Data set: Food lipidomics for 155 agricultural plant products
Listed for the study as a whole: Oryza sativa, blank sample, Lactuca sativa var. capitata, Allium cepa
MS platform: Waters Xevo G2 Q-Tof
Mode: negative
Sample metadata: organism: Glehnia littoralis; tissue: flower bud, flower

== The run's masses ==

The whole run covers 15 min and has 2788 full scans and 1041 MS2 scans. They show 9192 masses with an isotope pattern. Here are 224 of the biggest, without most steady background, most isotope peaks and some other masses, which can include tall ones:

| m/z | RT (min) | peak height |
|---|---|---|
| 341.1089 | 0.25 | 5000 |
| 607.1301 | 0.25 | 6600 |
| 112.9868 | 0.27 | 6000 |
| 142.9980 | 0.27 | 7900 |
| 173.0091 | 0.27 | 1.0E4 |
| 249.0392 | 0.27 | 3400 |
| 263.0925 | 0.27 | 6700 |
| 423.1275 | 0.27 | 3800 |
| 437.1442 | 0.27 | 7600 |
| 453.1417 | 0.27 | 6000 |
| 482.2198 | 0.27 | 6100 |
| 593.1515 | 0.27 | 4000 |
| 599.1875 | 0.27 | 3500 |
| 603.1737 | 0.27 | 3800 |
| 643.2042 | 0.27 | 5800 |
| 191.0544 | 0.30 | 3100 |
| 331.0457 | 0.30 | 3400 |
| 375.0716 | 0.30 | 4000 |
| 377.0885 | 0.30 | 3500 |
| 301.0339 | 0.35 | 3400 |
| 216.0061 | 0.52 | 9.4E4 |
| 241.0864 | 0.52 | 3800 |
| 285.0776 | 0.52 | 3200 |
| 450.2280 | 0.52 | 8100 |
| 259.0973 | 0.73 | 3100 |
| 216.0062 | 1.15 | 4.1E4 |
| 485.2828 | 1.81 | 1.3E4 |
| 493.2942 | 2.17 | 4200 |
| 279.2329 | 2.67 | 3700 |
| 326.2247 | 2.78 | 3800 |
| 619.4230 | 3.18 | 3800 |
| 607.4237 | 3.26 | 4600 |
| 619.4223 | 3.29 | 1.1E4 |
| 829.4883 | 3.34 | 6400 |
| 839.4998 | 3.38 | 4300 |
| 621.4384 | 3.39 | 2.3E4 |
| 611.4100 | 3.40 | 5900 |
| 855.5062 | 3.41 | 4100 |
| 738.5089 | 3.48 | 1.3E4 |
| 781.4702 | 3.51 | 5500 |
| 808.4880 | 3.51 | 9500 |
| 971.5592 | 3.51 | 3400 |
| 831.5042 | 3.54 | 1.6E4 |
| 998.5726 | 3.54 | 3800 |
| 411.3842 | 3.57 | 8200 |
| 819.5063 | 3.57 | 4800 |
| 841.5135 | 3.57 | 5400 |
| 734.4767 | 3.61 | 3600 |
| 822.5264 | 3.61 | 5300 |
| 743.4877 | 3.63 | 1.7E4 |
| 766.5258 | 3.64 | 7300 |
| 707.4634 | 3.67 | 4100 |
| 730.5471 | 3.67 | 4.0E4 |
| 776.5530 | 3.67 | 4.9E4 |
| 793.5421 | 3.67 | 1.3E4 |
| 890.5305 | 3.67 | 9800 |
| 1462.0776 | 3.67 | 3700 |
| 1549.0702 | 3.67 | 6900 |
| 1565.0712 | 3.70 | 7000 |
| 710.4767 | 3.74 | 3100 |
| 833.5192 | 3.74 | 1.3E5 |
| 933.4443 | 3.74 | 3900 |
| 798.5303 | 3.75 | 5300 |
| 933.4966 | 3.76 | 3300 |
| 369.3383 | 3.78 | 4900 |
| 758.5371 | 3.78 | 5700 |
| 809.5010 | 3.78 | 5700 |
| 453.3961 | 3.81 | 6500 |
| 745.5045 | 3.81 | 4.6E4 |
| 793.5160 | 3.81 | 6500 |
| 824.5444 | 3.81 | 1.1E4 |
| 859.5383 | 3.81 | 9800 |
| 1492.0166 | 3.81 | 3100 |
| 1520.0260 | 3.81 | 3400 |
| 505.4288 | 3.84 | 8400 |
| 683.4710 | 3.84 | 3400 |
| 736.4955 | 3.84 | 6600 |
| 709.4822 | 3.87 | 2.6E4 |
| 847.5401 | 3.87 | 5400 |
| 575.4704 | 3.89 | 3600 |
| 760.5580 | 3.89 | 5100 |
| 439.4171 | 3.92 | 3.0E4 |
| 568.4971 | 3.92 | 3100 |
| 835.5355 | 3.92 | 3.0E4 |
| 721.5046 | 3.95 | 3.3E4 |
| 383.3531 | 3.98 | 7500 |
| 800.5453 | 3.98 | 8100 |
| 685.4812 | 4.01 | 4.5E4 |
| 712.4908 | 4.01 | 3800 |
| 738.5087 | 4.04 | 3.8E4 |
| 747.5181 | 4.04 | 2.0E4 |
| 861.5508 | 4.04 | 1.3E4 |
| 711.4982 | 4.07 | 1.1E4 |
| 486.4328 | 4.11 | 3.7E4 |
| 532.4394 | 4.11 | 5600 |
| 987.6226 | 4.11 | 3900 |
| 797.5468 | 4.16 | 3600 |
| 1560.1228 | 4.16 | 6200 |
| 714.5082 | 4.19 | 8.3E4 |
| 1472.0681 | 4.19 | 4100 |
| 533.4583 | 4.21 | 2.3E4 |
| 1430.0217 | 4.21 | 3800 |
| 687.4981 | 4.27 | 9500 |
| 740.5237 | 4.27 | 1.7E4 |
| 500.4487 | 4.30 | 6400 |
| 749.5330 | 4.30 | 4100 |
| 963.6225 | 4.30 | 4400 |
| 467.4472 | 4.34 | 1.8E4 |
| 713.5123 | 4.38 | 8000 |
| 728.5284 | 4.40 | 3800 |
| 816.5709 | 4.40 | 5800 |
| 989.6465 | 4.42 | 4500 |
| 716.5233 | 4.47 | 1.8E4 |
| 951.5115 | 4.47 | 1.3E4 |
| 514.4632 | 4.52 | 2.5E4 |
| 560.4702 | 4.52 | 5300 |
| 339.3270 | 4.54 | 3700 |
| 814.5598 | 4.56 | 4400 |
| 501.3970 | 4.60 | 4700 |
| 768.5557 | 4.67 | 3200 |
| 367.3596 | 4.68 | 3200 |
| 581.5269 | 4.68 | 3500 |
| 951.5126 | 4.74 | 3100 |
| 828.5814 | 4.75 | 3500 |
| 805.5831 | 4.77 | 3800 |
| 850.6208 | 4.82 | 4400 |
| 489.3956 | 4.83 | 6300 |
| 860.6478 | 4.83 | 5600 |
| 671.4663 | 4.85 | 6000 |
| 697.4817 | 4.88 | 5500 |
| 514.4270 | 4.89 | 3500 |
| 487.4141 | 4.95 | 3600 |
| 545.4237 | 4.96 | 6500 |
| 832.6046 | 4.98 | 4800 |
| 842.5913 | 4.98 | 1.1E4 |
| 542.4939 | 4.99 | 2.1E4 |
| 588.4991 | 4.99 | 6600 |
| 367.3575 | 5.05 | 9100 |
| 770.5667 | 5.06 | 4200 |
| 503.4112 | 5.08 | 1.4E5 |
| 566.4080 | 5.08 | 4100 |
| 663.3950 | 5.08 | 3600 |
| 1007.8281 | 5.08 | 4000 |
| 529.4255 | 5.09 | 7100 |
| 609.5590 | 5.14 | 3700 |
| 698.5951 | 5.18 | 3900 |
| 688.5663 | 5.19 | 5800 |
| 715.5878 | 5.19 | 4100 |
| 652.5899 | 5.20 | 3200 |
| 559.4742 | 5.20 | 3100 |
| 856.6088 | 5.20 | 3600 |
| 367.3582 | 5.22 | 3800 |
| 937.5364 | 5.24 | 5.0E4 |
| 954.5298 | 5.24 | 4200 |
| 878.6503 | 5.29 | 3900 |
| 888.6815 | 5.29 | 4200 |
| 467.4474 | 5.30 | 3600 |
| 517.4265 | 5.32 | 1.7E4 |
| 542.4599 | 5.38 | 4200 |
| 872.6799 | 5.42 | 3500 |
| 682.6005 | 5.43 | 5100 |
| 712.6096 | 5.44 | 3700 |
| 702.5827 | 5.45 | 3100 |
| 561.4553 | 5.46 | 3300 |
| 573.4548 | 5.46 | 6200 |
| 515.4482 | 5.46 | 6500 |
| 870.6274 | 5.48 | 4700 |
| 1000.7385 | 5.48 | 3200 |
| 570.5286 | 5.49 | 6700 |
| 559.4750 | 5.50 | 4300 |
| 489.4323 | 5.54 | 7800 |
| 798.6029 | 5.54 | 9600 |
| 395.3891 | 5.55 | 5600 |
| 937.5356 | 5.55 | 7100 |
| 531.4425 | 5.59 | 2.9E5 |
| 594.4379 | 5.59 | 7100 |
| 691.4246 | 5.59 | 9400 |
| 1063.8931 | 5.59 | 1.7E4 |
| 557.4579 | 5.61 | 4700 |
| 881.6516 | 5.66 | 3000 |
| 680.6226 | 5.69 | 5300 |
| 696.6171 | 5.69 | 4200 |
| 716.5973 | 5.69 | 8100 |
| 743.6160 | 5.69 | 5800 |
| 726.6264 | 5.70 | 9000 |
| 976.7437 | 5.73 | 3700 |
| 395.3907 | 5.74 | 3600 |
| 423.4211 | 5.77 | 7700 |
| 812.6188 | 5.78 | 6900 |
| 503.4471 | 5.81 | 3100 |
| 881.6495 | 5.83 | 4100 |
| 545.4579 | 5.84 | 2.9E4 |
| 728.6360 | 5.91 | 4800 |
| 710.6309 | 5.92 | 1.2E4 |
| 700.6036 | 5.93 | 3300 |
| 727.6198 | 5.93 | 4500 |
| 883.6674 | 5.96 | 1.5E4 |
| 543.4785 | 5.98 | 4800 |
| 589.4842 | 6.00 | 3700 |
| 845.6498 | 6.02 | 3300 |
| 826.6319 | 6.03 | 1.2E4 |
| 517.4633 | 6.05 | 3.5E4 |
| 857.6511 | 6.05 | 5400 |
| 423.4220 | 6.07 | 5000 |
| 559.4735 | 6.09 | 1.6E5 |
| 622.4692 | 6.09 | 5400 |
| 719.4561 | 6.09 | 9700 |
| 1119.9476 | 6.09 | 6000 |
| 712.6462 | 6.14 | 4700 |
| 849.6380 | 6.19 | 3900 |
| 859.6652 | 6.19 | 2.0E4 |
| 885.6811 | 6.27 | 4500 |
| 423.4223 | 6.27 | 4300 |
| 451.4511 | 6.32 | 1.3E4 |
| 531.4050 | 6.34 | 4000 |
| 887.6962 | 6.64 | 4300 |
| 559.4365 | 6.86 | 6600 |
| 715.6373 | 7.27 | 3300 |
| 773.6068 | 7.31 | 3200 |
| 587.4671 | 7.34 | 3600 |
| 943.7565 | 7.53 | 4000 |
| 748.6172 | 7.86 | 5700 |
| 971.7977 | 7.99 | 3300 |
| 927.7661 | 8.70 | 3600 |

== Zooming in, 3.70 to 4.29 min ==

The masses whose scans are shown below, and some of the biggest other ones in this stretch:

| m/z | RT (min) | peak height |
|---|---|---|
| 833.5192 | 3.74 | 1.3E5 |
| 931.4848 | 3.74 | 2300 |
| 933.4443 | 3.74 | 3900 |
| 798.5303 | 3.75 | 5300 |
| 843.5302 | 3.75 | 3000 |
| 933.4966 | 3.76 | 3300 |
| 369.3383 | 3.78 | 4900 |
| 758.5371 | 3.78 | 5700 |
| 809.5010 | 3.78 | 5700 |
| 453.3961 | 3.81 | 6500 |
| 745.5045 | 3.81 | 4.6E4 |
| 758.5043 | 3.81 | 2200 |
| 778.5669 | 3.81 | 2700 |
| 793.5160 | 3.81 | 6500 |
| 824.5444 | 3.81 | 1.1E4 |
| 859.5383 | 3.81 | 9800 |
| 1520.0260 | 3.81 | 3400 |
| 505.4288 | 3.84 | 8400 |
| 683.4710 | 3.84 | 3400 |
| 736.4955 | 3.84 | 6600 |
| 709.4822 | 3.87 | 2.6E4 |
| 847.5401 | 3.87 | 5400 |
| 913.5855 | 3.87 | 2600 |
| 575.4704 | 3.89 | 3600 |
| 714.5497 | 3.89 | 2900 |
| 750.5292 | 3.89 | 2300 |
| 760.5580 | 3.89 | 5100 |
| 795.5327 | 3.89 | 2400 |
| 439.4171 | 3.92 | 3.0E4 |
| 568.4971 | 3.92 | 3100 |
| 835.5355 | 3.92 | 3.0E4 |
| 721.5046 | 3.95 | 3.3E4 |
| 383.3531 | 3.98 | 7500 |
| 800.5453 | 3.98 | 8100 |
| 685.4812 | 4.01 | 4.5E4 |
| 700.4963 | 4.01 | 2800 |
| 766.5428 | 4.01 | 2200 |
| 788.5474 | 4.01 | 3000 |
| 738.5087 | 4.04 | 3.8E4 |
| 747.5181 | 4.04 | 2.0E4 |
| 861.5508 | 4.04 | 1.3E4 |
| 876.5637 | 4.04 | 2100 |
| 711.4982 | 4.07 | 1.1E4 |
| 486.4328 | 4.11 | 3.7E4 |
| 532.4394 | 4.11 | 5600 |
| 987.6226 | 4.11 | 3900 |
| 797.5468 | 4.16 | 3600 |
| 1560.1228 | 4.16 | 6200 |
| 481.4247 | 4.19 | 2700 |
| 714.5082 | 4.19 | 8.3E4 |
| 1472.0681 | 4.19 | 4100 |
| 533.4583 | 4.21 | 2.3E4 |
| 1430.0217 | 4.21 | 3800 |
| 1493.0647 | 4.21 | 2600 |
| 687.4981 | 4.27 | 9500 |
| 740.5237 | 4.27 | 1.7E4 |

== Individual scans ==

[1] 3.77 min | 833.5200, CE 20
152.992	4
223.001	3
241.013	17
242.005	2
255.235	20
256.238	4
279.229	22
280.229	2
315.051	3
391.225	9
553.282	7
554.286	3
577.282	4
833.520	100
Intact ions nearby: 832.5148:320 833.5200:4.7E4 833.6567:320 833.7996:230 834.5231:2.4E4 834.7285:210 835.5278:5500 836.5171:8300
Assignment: Composition C43H78O13P-; not identified further. A better scan would help confirm this.

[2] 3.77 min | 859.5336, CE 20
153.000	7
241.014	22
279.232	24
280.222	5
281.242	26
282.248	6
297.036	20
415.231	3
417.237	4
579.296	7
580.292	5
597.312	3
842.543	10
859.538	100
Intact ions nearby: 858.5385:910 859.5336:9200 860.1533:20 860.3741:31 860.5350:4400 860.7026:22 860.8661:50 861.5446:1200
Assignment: Composition C45H80O13P-; not identified further. Estimated probability 1.00.
Assigned peaks:
859.538 C45H80O13P- (precursor)
579.296 C27H48O11P-
415.231 C21H35O8-
297.036 C9H14O9P-
279.232 C18H31O2-

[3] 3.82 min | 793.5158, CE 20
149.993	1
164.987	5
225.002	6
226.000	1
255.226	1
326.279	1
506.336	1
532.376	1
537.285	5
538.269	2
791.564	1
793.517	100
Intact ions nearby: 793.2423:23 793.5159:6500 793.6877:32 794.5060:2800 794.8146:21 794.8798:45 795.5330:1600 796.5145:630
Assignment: Composition C41H77O12S-; not identified further. Estimated probability 0.93.
Assigned peaks:
793.517 C41H77O12S- (precursor)
164.987 C4H5O5S-

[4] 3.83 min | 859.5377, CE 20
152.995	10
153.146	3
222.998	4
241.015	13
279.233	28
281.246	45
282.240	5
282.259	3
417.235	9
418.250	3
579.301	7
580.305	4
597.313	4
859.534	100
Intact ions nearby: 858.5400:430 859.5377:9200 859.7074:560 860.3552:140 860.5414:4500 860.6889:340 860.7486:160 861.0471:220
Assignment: Composition C45H80O13P-; not identified further. Estimated probability 1.00. Likely class: Glycerophospholipids.
Assigned peaks:
859.534 C45H80O13P- (precursor)
279.233 C18H31O2-
152.995 C3H6O5P-

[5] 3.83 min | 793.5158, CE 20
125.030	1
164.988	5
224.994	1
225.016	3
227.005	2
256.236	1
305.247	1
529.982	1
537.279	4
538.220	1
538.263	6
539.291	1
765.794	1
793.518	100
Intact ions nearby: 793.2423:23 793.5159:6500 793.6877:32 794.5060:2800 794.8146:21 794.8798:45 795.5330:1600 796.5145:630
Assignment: Composition C41H77O12S-; not identified further. A better scan would help confirm this.

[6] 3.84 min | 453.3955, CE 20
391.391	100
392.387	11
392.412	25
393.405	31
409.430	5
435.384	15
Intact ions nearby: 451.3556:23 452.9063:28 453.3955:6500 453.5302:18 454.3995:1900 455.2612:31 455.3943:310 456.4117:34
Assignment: Composition C28H53O4-; not identified further. A better scan would help confirm this.

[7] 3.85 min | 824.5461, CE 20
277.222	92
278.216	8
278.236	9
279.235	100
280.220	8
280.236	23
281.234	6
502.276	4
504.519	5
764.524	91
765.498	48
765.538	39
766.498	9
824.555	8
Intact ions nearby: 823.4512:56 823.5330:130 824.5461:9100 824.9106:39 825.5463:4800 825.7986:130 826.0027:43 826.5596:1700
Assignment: Composition C45H79NO10P-; not identified further.

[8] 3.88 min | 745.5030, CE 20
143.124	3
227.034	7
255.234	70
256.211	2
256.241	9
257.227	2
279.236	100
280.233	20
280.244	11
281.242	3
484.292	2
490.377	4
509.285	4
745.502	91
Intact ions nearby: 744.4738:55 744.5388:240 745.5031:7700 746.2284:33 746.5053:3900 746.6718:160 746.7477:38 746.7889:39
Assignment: Composition C40H74O10P-; not identified further.

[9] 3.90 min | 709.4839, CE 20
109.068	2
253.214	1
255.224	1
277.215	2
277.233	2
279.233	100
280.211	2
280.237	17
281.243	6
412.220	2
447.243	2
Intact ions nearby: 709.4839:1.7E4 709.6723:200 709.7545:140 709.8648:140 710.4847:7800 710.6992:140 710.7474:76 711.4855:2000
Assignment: C40H70O8P-; most likely C40H71O8P as [M-H]-. No structure assigned. A better scan would help confirm this. Estimated probability 0.89.
Assigned peaks:
279.233 C18H31O2-
Candidates for C40H71O8P [M-H]-, with the chance of each:
CCC=CCC=CCC=CCCCCCCCC(=O)OC(COC(=O)CCCCCCCC=CCCCCCCCC)COP(=O)(O)OC 0.39
something else 0.61

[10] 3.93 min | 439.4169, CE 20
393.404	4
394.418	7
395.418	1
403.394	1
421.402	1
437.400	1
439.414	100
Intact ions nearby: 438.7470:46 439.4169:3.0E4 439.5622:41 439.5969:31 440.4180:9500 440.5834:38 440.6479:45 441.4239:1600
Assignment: Composition C28H55O3-; not identified further. Estimated probability 0.93.
Assigned peaks:
439.414 C28H55O3- (precursor)
421.402 C28H53O2- (loss of H2O)
403.394 C28H51O- (loss of 2 H2O)

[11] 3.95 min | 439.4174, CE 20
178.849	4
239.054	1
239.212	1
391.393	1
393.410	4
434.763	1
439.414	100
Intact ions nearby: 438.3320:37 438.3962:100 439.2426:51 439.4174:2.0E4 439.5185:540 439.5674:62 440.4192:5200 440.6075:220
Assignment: Best ion formula, uncertain: C28H55O3-.

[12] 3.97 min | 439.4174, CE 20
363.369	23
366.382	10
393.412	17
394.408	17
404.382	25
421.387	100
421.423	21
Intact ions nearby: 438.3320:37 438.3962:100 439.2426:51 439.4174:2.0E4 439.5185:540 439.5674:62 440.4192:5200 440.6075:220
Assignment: Mass differences fit H2O + NH3 to 404.382, CH2O2 to 393.412.

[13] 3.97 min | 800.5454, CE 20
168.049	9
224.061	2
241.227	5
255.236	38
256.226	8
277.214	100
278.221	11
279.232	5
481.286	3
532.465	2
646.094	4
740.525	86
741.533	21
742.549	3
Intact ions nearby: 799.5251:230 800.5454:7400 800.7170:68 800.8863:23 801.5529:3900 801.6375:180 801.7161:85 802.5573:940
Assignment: Composition C43H79NO10P-; not identified further. A better scan would help confirm this. Some main peaks are unassigned, so the spectrum may be mixed.

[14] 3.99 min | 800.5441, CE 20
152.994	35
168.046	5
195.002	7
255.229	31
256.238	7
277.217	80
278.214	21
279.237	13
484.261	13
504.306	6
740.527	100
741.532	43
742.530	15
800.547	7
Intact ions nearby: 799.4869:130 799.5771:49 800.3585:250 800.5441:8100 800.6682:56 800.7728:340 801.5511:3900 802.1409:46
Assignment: Composition C43H79NO10P-; not identified further.

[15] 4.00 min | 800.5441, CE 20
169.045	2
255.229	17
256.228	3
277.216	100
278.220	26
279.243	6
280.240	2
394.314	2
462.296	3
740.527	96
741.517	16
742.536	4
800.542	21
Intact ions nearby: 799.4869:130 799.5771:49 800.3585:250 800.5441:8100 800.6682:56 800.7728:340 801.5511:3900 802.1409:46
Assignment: C43H79NO10P-; most likely C42H78NO8P as [M+HCOO]-. No structure assigned.

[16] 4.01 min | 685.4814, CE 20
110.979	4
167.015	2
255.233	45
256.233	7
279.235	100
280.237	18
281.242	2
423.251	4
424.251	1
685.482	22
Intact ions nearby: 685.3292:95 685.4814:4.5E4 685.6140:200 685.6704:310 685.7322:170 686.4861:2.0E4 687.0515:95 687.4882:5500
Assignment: *OCC(COP(=O)(O)OC)O* with * = 2 chains, 34:2 in total, C38H71O8P, [M-H]- (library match).
Assigned peaks:
685.482 C38H70O8P- (precursor)
255.233 C16H31O2-

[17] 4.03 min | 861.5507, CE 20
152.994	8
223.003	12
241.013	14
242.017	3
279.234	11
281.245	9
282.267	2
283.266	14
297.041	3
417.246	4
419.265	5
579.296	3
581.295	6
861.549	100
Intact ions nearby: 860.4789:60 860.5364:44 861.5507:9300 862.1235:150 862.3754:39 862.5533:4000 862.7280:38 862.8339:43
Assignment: Fragments are those of a phosphatidylinositol. Mass fits PI 36:2, C45H83O13P, as [M-H]-.
Assigned peaks:
861.549 C45H82O13P- (precursor)
579.296 C27H48O11P-
419.265 C21H39O8-
297.041 C16H9O6-
283.266 C18H35O2-
279.234 C18H31O2-

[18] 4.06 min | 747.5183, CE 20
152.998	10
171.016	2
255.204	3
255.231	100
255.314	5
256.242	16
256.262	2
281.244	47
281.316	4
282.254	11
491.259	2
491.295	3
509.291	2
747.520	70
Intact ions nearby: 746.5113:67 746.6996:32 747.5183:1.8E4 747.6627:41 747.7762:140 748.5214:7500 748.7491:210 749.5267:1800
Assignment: C40H76O10P-; most likely C40H77O10P as [M-H]-. No structure assigned. Estimated probability 0.88. Likely class: Glycerophospholipids. A better scan would help confirm this.
Assigned peaks:
747.520 C40H76O10P- (precursor)
255.231 C16H31O2-

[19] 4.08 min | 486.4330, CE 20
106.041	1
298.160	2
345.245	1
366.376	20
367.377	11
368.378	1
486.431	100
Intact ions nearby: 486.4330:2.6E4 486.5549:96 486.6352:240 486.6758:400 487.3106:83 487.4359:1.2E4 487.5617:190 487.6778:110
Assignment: [M-H]- of C32H57NO2; a weak lead is N-Tetracosanoyltyramine, CCCCCCCCCCCCCCCCCCCCCCCC(=O)NCCc1ccc(O)cc1 or something close to it. A better scan would help confirm this. Estimated probability 0.64.
Assigned peaks:
486.431 C32H56NO2- (precursor)
366.376 C24H48NO- (loss of C8H8O)
Candidates for C32H57NO2 [M-H]-, with the chance of each:
N-Tetracosanoyltyramine, CCCCCCCCCCCCCCCCCCCCCCCC(=O)NCCc1ccc(O)cc1 0.23
something else 0.77

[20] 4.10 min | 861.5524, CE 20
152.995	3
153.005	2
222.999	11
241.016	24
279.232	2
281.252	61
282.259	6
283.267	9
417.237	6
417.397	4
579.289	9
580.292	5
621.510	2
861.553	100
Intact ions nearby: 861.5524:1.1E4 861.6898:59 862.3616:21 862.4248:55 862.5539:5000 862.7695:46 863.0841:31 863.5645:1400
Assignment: Composition C45H82O13P-; not identified further. A better scan would help confirm this.

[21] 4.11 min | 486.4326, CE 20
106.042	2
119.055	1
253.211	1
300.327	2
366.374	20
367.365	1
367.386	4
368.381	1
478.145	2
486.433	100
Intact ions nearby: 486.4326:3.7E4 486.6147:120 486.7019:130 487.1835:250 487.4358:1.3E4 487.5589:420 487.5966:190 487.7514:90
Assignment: [M-H]- of C32H57NO2; a weak lead is N-Tetracosanoyltyramine, CCCCCCCCCCCCCCCCCCCCCCCC(=O)NCCc1ccc(O)cc1 or something close to it. Estimated probability 0.67.
Assigned peaks:
486.433 C32H56NO2- (precursor)
366.374 C24H48NO- (loss of C8H8O)
300.327 C19H42NO- (loss of C13H14O)
Candidates for C32H57NO2 [M-H]-, with the chance of each:
N-Tetracosanoyltyramine, CCCCCCCCCCCCCCCCCCCCCCCC(=O)NCCc1ccc(O)cc1 0.36
something else 0.64

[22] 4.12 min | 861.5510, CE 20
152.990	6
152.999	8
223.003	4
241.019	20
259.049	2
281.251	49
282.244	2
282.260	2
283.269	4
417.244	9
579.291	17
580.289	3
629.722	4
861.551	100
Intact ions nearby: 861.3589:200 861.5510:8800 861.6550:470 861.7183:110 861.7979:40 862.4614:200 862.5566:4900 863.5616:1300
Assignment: Composition C45H82O13P-; not identified further.

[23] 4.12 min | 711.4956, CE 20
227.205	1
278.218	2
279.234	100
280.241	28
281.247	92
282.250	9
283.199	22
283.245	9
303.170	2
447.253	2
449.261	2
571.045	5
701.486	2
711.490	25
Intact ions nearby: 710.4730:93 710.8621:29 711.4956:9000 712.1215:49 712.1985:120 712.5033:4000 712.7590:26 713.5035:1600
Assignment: C40H72O8P-; most likely C40H73O8P as [M-H]-. No structure assigned. Estimated probability 0.97. Likely class: Glycerophospholipids.
Assigned peaks:
711.490 C40H72O8P- (precursor)
281.247 C18H33O2-
279.234 C18H31O2-
Candidates for C40H73O8P [M-H]-, with the chance of each:
CCCCCC=CCC=CCCCCCCCC(=O)OCC(COP(=O)(O)OC)OC(=O)CCCCCCCC=CCCCCCCCC (in silico) 0.10
CCCCCC=CCC=CCCCCCCCCCC(=O)OC(COC(=O)CCCCCCCC=CCCCCCC)COP(=O)(O)OC 0.04
CCCCCC=CCC=CCCCCCCCC(=O)OC(COC(=O)CCCCCCCC=CCCCCCCC)COP(=O)(O)OCC 0.03
something else 0.83

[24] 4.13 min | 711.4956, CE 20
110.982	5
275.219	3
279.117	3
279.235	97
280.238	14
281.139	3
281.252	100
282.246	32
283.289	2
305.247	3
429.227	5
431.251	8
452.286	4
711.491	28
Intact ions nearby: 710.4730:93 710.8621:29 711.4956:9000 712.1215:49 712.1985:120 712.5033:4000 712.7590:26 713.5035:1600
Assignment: Composition C40H72O8P-; not identified further. A better scan would help confirm this.

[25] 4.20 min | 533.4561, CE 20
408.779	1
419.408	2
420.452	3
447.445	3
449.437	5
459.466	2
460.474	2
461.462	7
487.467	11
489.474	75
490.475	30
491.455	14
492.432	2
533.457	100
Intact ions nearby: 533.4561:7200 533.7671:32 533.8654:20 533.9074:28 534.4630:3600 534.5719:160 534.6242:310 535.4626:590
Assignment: Best ion formula, uncertain: C34H61O4-. A better scan would help confirm this.

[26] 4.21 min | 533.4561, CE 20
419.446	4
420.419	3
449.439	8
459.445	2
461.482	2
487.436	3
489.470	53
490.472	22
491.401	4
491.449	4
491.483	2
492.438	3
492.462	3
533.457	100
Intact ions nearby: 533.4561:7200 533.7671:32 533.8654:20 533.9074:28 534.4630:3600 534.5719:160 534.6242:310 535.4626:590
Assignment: C34H61O4-; most likely C34H62O4 as [M-H]-. No structure assigned. Estimated probability 0.78.
Assigned peaks:
533.457 C34H61O4- (precursor)
491.449 C32H59O3- (loss of C2H2O)
489.470 C33H61O2- (loss of CO2)
449.439 C30H57O2- (loss of C4H4O2)

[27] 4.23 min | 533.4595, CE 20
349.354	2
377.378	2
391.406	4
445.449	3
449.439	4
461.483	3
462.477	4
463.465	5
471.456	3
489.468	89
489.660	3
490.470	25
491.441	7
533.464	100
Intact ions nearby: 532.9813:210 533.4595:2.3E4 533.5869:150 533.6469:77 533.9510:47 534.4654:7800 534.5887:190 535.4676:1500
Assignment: Mass differences fit CO2 to 489.468. Ranked ion formulas (unconfirmed): C34H61O4- 0.45.

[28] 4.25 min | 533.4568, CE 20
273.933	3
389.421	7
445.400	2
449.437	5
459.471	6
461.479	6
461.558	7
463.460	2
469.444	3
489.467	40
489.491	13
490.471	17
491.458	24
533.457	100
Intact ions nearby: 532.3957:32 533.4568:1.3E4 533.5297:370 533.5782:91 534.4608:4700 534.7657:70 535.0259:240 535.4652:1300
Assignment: Best ion formula, uncertain: C34H61O4-.

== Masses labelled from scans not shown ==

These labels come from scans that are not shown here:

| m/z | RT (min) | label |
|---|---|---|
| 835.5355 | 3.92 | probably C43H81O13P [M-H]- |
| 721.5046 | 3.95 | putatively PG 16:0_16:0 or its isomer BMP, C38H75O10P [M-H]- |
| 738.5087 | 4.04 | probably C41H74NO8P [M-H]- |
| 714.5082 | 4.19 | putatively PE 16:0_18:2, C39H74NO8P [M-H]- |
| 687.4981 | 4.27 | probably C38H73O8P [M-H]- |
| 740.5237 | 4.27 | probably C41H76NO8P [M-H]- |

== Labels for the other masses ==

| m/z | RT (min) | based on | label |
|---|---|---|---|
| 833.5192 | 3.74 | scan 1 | probably C43H78O13P- |
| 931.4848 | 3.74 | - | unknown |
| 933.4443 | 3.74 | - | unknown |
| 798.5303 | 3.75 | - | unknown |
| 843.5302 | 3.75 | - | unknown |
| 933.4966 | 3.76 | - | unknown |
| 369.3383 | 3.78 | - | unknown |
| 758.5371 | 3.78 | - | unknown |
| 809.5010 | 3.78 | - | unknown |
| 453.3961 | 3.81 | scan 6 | probably C28H53O4- |
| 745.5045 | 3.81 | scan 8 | probably C40H74O10P- |
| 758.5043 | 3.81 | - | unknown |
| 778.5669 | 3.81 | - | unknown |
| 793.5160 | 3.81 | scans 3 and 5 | C41H77O12S- |
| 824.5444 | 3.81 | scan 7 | probably C45H79NO10P- |
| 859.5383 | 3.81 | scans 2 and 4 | C45H80O13P- |
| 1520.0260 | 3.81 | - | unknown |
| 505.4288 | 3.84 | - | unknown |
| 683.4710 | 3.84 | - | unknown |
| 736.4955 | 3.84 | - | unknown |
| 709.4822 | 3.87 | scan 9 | probably C40H71O8P [M-H]- |
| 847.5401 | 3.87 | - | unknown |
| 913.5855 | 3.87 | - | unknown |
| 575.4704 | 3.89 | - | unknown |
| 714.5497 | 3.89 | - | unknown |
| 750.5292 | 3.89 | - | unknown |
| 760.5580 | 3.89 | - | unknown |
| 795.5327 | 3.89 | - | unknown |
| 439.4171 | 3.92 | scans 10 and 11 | C28H55O3- |
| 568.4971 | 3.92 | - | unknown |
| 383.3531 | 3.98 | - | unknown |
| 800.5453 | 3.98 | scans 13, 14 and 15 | probably C42H78NO8P [M+HCOO]- |
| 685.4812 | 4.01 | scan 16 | probably C38H71O8P [M-H]- |
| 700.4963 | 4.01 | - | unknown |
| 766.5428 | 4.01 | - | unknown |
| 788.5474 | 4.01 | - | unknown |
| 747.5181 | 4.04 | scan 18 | probably C40H77O10P [M-H]- |
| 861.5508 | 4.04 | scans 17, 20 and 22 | PI 36:2, C45H83O13P [M-H]- |
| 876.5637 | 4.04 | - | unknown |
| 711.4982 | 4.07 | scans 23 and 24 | probably C40H73O8P [M-H]- |
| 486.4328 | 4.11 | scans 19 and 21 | tentatively N-Tetracosanoyltyramine or an isomer, C32H57NO2 [M-H]- |
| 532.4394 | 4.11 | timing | probably [M+HCOO]- of the molecule that gives 486.4328 (tentatively N-Tetracosanoyltyramine or an isomer) |
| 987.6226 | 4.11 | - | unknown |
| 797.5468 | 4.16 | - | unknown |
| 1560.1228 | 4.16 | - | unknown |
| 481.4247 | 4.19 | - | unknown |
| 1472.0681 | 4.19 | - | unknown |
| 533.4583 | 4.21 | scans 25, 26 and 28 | probably C34H62O4 [M-H]- |
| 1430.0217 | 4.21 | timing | probably [2M-H]- of the molecule that gives 714.5082 (putatively PE 16:0_18:2) |
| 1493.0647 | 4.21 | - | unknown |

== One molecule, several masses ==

- At 4.11 min, 2 masses probably come from one molecule, tentatively N-Tetracosanoyltyramine or an isomer (C32H57NO2): 486.4328 [M-H]- and 532.4394 [M+HCOO]-.
- At 4.19 min, 2 masses probably come from one molecule, putatively PE 16:0_18:2 (C39H74NO8P): 714.5082 [M-H]- and 1430.0217 [2M-H]-.